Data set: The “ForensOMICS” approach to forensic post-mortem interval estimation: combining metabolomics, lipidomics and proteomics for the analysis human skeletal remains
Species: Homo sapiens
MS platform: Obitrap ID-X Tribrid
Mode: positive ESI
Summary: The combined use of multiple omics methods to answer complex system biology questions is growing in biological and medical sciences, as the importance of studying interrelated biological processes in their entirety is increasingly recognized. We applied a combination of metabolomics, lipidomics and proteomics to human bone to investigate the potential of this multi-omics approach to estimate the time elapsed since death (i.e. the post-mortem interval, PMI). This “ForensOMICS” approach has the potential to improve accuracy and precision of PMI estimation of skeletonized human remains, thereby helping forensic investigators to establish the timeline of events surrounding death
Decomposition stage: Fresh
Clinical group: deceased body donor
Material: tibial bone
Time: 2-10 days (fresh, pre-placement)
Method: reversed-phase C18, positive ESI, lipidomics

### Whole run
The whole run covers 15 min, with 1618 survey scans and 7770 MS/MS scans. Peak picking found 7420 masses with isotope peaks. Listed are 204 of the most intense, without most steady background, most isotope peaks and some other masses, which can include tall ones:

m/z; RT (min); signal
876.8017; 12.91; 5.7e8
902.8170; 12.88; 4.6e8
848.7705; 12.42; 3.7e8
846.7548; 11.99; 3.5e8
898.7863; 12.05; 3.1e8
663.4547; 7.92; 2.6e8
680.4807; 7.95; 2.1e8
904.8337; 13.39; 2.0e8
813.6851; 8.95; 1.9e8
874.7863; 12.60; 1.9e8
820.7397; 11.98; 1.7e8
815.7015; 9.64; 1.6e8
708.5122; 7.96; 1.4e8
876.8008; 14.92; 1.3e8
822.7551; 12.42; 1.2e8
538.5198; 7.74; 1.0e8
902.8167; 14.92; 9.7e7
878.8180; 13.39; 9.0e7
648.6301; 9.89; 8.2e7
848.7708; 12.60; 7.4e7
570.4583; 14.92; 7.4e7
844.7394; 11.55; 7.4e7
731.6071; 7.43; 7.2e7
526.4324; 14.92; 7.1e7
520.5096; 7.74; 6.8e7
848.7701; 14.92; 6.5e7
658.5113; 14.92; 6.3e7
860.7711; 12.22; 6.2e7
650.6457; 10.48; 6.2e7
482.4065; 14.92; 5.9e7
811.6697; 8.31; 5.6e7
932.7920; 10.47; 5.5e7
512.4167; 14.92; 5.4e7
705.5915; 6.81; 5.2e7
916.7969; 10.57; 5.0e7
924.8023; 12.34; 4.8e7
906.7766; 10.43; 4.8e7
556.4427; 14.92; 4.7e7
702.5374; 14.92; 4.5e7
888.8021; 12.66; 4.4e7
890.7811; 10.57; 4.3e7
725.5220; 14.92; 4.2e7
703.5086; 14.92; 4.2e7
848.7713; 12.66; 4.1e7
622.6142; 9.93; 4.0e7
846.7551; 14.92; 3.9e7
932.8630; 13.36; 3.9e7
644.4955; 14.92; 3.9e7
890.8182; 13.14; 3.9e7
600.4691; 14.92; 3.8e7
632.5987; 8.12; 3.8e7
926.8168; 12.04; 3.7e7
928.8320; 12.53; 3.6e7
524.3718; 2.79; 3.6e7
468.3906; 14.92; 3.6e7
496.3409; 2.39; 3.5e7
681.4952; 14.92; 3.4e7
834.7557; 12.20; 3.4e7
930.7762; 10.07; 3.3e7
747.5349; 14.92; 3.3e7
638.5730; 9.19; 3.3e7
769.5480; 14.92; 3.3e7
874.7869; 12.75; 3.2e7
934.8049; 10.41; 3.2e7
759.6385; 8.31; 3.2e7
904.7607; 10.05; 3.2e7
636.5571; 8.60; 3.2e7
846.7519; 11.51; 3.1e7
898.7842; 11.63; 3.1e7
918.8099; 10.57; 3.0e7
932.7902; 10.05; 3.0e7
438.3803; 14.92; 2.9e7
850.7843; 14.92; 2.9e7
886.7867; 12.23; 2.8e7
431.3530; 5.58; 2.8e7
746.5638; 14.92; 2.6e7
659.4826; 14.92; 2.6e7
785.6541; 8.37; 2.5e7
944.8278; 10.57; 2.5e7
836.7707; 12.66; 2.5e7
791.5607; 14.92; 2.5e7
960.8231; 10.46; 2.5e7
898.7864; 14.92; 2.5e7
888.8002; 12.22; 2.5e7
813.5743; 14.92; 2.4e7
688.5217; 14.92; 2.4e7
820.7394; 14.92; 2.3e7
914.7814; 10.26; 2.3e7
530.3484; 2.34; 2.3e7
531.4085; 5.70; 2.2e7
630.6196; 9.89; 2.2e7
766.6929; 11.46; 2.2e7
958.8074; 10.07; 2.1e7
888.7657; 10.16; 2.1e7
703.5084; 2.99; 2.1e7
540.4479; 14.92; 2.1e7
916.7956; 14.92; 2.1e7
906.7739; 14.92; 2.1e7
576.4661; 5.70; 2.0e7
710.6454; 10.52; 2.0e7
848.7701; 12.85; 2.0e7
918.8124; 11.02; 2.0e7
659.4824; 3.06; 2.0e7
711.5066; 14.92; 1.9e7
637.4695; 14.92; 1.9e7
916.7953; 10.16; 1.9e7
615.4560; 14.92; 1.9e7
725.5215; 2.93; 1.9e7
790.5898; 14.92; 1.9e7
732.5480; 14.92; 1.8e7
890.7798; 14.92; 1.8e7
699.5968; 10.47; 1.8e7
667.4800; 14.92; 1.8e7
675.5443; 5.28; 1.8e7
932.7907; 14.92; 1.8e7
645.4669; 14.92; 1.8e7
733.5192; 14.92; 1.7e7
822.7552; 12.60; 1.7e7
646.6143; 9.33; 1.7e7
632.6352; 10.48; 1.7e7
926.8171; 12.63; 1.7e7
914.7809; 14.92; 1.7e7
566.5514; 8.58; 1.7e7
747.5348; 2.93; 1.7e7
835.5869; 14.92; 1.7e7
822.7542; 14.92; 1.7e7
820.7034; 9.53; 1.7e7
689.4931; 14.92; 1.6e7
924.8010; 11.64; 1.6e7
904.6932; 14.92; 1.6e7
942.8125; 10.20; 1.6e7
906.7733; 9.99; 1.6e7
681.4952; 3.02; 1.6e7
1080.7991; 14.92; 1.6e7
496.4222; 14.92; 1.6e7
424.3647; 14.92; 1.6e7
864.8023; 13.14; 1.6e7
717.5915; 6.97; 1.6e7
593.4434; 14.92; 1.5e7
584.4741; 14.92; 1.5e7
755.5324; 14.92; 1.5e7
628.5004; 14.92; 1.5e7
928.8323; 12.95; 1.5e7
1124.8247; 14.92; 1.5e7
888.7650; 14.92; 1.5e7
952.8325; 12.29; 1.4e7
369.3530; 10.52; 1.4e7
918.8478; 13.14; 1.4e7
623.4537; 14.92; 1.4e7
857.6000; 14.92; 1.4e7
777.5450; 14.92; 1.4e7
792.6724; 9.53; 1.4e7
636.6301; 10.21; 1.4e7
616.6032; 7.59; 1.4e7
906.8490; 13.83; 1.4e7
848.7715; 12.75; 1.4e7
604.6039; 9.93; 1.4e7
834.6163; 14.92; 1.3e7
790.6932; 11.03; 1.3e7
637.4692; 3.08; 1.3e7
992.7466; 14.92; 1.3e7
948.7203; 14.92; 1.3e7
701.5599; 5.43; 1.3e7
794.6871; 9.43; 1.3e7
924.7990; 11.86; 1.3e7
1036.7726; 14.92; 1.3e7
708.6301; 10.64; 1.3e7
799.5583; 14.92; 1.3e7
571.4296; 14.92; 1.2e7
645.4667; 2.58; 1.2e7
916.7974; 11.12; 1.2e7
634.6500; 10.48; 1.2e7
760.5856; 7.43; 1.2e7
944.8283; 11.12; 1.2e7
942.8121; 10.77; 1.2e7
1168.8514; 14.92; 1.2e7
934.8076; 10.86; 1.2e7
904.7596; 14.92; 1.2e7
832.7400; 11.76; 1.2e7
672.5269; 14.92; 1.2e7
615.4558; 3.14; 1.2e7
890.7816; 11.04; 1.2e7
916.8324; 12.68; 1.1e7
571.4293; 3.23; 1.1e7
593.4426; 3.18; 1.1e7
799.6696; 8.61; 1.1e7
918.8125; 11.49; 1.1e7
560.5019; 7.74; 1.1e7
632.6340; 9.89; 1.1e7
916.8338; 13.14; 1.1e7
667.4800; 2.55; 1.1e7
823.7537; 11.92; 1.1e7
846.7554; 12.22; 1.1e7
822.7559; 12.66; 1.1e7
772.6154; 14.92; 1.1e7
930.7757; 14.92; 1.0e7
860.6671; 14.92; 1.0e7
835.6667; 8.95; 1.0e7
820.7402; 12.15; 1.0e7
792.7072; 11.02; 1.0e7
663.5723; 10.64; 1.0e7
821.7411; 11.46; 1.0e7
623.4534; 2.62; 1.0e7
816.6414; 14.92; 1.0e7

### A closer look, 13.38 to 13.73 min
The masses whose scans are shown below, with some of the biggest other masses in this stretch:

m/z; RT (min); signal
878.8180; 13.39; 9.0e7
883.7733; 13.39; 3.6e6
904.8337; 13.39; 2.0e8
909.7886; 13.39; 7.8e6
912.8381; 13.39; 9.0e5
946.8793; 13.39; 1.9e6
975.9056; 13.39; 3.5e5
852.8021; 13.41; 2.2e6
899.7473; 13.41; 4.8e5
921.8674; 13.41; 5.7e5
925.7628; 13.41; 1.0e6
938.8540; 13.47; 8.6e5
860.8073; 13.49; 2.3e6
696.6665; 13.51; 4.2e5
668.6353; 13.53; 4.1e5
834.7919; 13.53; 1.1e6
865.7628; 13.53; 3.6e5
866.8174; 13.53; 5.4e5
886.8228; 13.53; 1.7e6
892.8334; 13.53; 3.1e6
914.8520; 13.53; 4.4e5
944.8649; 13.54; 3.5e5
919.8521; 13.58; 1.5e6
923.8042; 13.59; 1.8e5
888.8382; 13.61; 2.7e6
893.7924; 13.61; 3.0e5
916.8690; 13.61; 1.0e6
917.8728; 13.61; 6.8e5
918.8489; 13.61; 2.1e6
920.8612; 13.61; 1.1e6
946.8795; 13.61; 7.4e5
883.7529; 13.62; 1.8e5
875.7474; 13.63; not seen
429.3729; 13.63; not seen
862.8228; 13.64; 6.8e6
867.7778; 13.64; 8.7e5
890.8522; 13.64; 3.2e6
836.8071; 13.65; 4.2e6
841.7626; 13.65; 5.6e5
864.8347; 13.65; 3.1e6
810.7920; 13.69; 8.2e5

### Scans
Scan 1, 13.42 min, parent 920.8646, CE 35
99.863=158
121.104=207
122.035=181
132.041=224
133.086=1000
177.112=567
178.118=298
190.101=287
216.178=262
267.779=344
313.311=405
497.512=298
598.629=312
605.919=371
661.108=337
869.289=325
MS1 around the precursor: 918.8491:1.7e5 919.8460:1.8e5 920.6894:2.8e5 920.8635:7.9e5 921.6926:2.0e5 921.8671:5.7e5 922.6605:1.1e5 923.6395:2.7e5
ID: Ion formula probably C58H114NO6+.

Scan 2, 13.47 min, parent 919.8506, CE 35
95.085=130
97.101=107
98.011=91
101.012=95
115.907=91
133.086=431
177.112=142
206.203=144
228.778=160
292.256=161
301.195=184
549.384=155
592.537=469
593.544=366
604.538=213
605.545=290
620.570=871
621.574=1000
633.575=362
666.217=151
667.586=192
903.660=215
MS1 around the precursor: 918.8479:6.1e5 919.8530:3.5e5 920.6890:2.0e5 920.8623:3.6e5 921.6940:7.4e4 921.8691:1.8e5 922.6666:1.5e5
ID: Ion formula probably C58H112NO6+. What was isolated is the M+1 isotope of that ion.

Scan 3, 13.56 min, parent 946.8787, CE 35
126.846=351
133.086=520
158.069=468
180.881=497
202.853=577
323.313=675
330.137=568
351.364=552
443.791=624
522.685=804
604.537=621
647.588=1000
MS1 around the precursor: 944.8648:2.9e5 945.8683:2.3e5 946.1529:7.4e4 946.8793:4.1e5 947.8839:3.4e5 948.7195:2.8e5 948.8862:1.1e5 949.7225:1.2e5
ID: Ion formula probably C60H116NO6+.

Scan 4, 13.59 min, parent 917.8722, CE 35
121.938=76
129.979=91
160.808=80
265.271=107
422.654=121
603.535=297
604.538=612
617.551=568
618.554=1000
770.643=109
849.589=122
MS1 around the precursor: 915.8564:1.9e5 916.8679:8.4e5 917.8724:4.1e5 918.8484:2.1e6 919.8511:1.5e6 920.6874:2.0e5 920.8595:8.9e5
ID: Ion formula probably C59H114NO5+. What was isolated is the M+1 isotope of that ion.

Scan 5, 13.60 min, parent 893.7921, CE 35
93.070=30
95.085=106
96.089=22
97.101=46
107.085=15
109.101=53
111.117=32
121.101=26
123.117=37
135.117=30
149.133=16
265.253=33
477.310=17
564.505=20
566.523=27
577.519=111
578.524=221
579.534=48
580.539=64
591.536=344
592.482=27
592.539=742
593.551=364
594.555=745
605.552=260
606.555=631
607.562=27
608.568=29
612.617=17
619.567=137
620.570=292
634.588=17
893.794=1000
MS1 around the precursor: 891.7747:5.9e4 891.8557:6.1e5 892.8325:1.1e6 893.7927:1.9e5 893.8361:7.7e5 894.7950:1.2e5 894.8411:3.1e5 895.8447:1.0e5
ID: Ion formula C57H106NaO5+; adduct and structure open. This ion alone may not settle the call. Confidence 0.93. The spectrum may be mixed.
Peaks: 893.794: C57H106NaO5+ precursor | 619.567: C40H75O4+ | 605.552: C39H73O4+ | 593.551: C38H73O4+ | 591.536: C38H71O4+ | 577.519: C37H69O4+ | 265.253: C18H33O+ | 135.117: C10H15+ | 123.117: C9H15+ | 111.117: C8H15+ | 109.101: C8H13+ | 97.101: C7H13+ | 95.085: C7H11+ | 93.070: C7H9+

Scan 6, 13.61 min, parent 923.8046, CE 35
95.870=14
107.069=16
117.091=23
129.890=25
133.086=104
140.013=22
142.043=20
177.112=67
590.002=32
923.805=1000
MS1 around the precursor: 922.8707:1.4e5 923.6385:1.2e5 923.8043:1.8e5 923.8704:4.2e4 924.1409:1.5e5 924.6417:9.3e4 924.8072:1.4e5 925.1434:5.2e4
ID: Ion formula probably C58H108NaO6+. The spectrum may be mixed.
Peaks: 923.805: C58H108NaO6+ precursor | 117.091: C6H13O2+ | 107.069: C4H11O3+

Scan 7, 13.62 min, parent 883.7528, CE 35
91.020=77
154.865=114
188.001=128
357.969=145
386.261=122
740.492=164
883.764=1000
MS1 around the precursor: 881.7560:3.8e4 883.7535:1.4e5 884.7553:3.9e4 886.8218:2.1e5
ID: Ion formula C55H104KO5+; adduct and structure open. This ion alone may not settle the call.

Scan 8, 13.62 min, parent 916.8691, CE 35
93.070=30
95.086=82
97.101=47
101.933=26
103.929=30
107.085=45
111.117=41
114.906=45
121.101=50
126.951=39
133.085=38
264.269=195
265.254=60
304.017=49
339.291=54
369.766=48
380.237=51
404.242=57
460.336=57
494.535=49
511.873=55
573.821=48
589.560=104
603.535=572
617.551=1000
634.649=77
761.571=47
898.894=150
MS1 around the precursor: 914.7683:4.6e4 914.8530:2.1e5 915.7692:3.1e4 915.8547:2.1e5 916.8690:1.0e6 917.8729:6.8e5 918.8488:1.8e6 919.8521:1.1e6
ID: Ion formula probably C59H114NO5+.
Peaks: 634.649: C42H84NO2+ | 617.551: C40H73O4+ | 603.535: C39H71O4+ | 339.291: C21H39O3+ | 265.254: C18H33O+ | 264.269: C18H34N+ | 121.101: C9H13+ | 111.117: C8H15+ | 107.085: C8H11+ | 97.101: C7H13+ | 95.086: C7H11+

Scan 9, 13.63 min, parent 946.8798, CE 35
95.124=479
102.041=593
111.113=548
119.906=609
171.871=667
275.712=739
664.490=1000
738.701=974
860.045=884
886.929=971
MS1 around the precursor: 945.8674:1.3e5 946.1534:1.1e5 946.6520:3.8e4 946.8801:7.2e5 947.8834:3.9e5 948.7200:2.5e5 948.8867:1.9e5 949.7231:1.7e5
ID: Ion formula probably C60H116NO6+. Some main peaks are unassigned, so the spectrum may be mixed.

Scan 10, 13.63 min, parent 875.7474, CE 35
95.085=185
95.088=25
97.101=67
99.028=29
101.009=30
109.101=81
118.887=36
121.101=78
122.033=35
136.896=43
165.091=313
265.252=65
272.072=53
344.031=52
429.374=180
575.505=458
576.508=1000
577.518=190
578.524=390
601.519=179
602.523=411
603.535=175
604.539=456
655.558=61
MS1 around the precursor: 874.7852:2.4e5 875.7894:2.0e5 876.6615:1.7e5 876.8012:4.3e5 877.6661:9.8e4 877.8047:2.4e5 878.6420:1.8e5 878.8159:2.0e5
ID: Small ions: 121.101 C9H13+, 109.101 C8H13+, 97.101 C7H13+, 95.085 C7H11+. Formula: undetermined. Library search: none.

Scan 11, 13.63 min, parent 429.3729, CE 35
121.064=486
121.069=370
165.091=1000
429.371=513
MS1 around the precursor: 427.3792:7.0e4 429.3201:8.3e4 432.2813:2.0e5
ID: Ion formula probably C29H49O2+. This scan alone may not settle the call. Confidence 0.87.
Peaks: 429.371: C29H49O2+ precursor | 165.091: C10H13O2+ | 121.064: C8H9O+

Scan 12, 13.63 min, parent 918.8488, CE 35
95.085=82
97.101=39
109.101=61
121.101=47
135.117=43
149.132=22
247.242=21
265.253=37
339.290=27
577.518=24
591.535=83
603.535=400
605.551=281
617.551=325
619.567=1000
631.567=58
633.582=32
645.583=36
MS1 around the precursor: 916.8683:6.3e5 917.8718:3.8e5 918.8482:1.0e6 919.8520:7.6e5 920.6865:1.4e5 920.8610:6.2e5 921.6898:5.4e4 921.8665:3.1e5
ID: [M+NH4]+ of TG 55:2, C58H108O6 (rule-based lipid annotation). Sum composition; the individual chains are not resolved.
Peaks: 631.567: C41H75O4+ | 619.567: C40H75O4+ | 617.551: C40H73O4+ | 605.551: C39H73O4+ | 603.535: C39H71O4+ | 591.535: C38H71O4+ | 135.117: C10H15+ | 121.101: C9H13+ | 109.101: C8H13+ | 95.085: C7H11+

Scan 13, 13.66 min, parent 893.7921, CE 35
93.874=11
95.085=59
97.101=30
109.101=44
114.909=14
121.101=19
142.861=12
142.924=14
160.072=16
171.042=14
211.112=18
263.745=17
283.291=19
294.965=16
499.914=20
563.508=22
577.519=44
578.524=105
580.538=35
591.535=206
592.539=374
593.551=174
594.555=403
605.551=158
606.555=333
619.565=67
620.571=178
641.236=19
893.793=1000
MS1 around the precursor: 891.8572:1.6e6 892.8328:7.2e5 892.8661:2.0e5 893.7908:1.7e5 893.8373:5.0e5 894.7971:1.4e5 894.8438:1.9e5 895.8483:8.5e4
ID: Ion formula C57H106NaO5+; adduct and structure open. This ion alone may not settle the call. Confidence 0.96. The spectrum may be mixed.
Peaks: 893.793: C57H106NaO5+ precursor | 605.551: C39H73O4+ | 593.551: C38H73O4+ | 591.535: C38H71O4+ | 577.519: C37H69O4+ | 211.112: C15H15O+ | 121.101: C9H13+ | 109.101: C8H13+ | 97.101: C7H13+ | 95.085: C7H11+

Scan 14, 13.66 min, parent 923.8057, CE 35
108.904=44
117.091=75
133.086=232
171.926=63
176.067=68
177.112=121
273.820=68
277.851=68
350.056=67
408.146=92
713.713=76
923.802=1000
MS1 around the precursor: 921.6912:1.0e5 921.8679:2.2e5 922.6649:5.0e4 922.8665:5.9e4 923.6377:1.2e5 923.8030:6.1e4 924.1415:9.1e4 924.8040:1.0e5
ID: Comes out with scan 12, and the two masses fit one molecule, C58H108O6, as [M+NH4]+ there and [M+Na]+ here. Going by this scan only: Small ions: 117.091 C6H13O2+. Formula: undetermined. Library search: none. The spectrum may be mixed.

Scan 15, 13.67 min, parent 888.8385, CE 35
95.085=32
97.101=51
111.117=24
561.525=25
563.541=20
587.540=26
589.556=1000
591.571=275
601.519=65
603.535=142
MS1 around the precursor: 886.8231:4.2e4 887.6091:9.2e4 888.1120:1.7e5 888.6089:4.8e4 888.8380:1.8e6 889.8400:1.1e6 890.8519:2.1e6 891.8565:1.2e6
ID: Ion formula probably C57H110NO5+.
Peaks: 603.535: C39H71O4+ | 591.571: C39H75O3+ | 589.556: C39H73O3+ | 97.101: C7H13+

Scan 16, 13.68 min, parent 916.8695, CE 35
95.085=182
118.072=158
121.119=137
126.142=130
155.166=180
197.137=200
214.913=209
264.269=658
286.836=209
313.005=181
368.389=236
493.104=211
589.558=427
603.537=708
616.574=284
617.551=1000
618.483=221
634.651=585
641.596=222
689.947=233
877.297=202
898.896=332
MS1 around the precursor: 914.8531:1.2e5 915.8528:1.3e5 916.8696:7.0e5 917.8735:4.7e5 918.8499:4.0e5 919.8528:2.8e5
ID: Ion formula probably C59H114NO5+. Confidence 0.56.
Peaks: 634.651: C42H84NO2+ | 617.551: C40H73O4+ | 603.537: C39H71O4+ | 368.389: C24H50NO+ | 264.269: C18H34N+ | 95.085: C7H11+

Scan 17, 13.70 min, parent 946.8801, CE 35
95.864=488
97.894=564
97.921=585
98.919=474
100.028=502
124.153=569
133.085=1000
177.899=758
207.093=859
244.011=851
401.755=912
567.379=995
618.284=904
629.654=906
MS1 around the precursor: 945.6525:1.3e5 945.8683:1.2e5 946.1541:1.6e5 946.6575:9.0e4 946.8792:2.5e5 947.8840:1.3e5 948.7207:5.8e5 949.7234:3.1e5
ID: Ion formula probably C60H116NO6+.

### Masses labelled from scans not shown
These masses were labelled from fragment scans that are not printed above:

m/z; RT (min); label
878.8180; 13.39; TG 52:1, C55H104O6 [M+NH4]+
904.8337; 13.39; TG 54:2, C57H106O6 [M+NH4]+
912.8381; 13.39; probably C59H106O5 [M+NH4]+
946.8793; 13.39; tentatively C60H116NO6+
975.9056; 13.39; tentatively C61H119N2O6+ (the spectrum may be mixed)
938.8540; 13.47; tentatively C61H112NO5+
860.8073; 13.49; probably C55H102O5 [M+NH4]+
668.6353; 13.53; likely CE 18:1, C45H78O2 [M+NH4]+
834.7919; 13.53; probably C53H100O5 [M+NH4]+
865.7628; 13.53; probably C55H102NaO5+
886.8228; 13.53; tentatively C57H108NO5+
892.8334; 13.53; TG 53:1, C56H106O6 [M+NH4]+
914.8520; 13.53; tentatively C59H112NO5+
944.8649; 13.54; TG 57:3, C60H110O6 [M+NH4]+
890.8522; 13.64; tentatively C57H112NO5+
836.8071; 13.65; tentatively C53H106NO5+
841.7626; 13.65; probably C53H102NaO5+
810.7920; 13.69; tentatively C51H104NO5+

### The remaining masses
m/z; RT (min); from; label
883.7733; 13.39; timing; probably [M+Na]+ of the molecule that gives 878.8180 (TG 52:1)
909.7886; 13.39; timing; probably [M+Na]+ of the molecule that gives 904.8337 (TG 54:2)
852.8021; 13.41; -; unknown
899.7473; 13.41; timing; probably [M+K]+ of the molecule that gives 878.8180 (TG 52:1)
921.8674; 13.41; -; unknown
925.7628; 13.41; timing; probably [M+K]+ of the molecule that gives 904.8337 (TG 54:2)
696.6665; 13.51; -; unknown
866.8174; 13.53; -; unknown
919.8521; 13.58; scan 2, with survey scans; probably an isotope peak of 918.8489
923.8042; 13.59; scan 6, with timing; probably [M+Na]+ of the molecule that gives 918.8489 (TG 55:2)
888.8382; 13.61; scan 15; tentatively C57H110NO5+
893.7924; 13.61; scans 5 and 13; probably C57H106NaO5+ (the spectrum may be mixed)
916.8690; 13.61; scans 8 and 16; tentatively C59H114NO5+
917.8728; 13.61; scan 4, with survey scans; probably an isotope peak of 916.8690
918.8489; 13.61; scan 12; TG 55:2, C58H108O6 [M+NH4]+
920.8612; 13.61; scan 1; tentatively C58H114NO6+
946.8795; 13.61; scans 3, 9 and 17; tentatively C60H116NO6+
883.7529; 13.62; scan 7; probably C55H104KO5+, which with 867.7778 and 862.8228 fits [M+K]+ of C55H104O5
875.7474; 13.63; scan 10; unknown
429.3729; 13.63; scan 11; tentatively C29H49O2+ (not in the survey scan, so doubtful)
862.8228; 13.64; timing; probably [M+NH4]+ of the molecule that gives 883.7529 (C55H104O5)
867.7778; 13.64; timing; probably [M+Na]+ of the molecule that gives 883.7529 (C55H104O5)
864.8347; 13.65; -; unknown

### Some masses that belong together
- At 13.39 min, 3 masses probably come from one molecule, TG 54:2 (C57H106O6): 904.8337 [M+NH4]+, 909.7886 [M+Na]+ and 925.7628 [M+K]+.
- At 13.39 min, 3 masses probably come from one molecule, TG 52:1 (C55H104O6): 878.8180 [M+NH4]+, 883.7733 [M+Na]+ and 899.7473 [M+K]+.
- At 13.61 min, 2 masses probably come from one molecule, TG 55:2 (C58H108O6): 918.8489 [M+NH4]+ and 923.8042 [M+Na]+.
- At 13.62 min, 3 masses probably come from one molecule, C55H104O5: 883.7529 [M+K]+, 867.7778 [M+Na]+ and 862.8228 [M+NH4]+.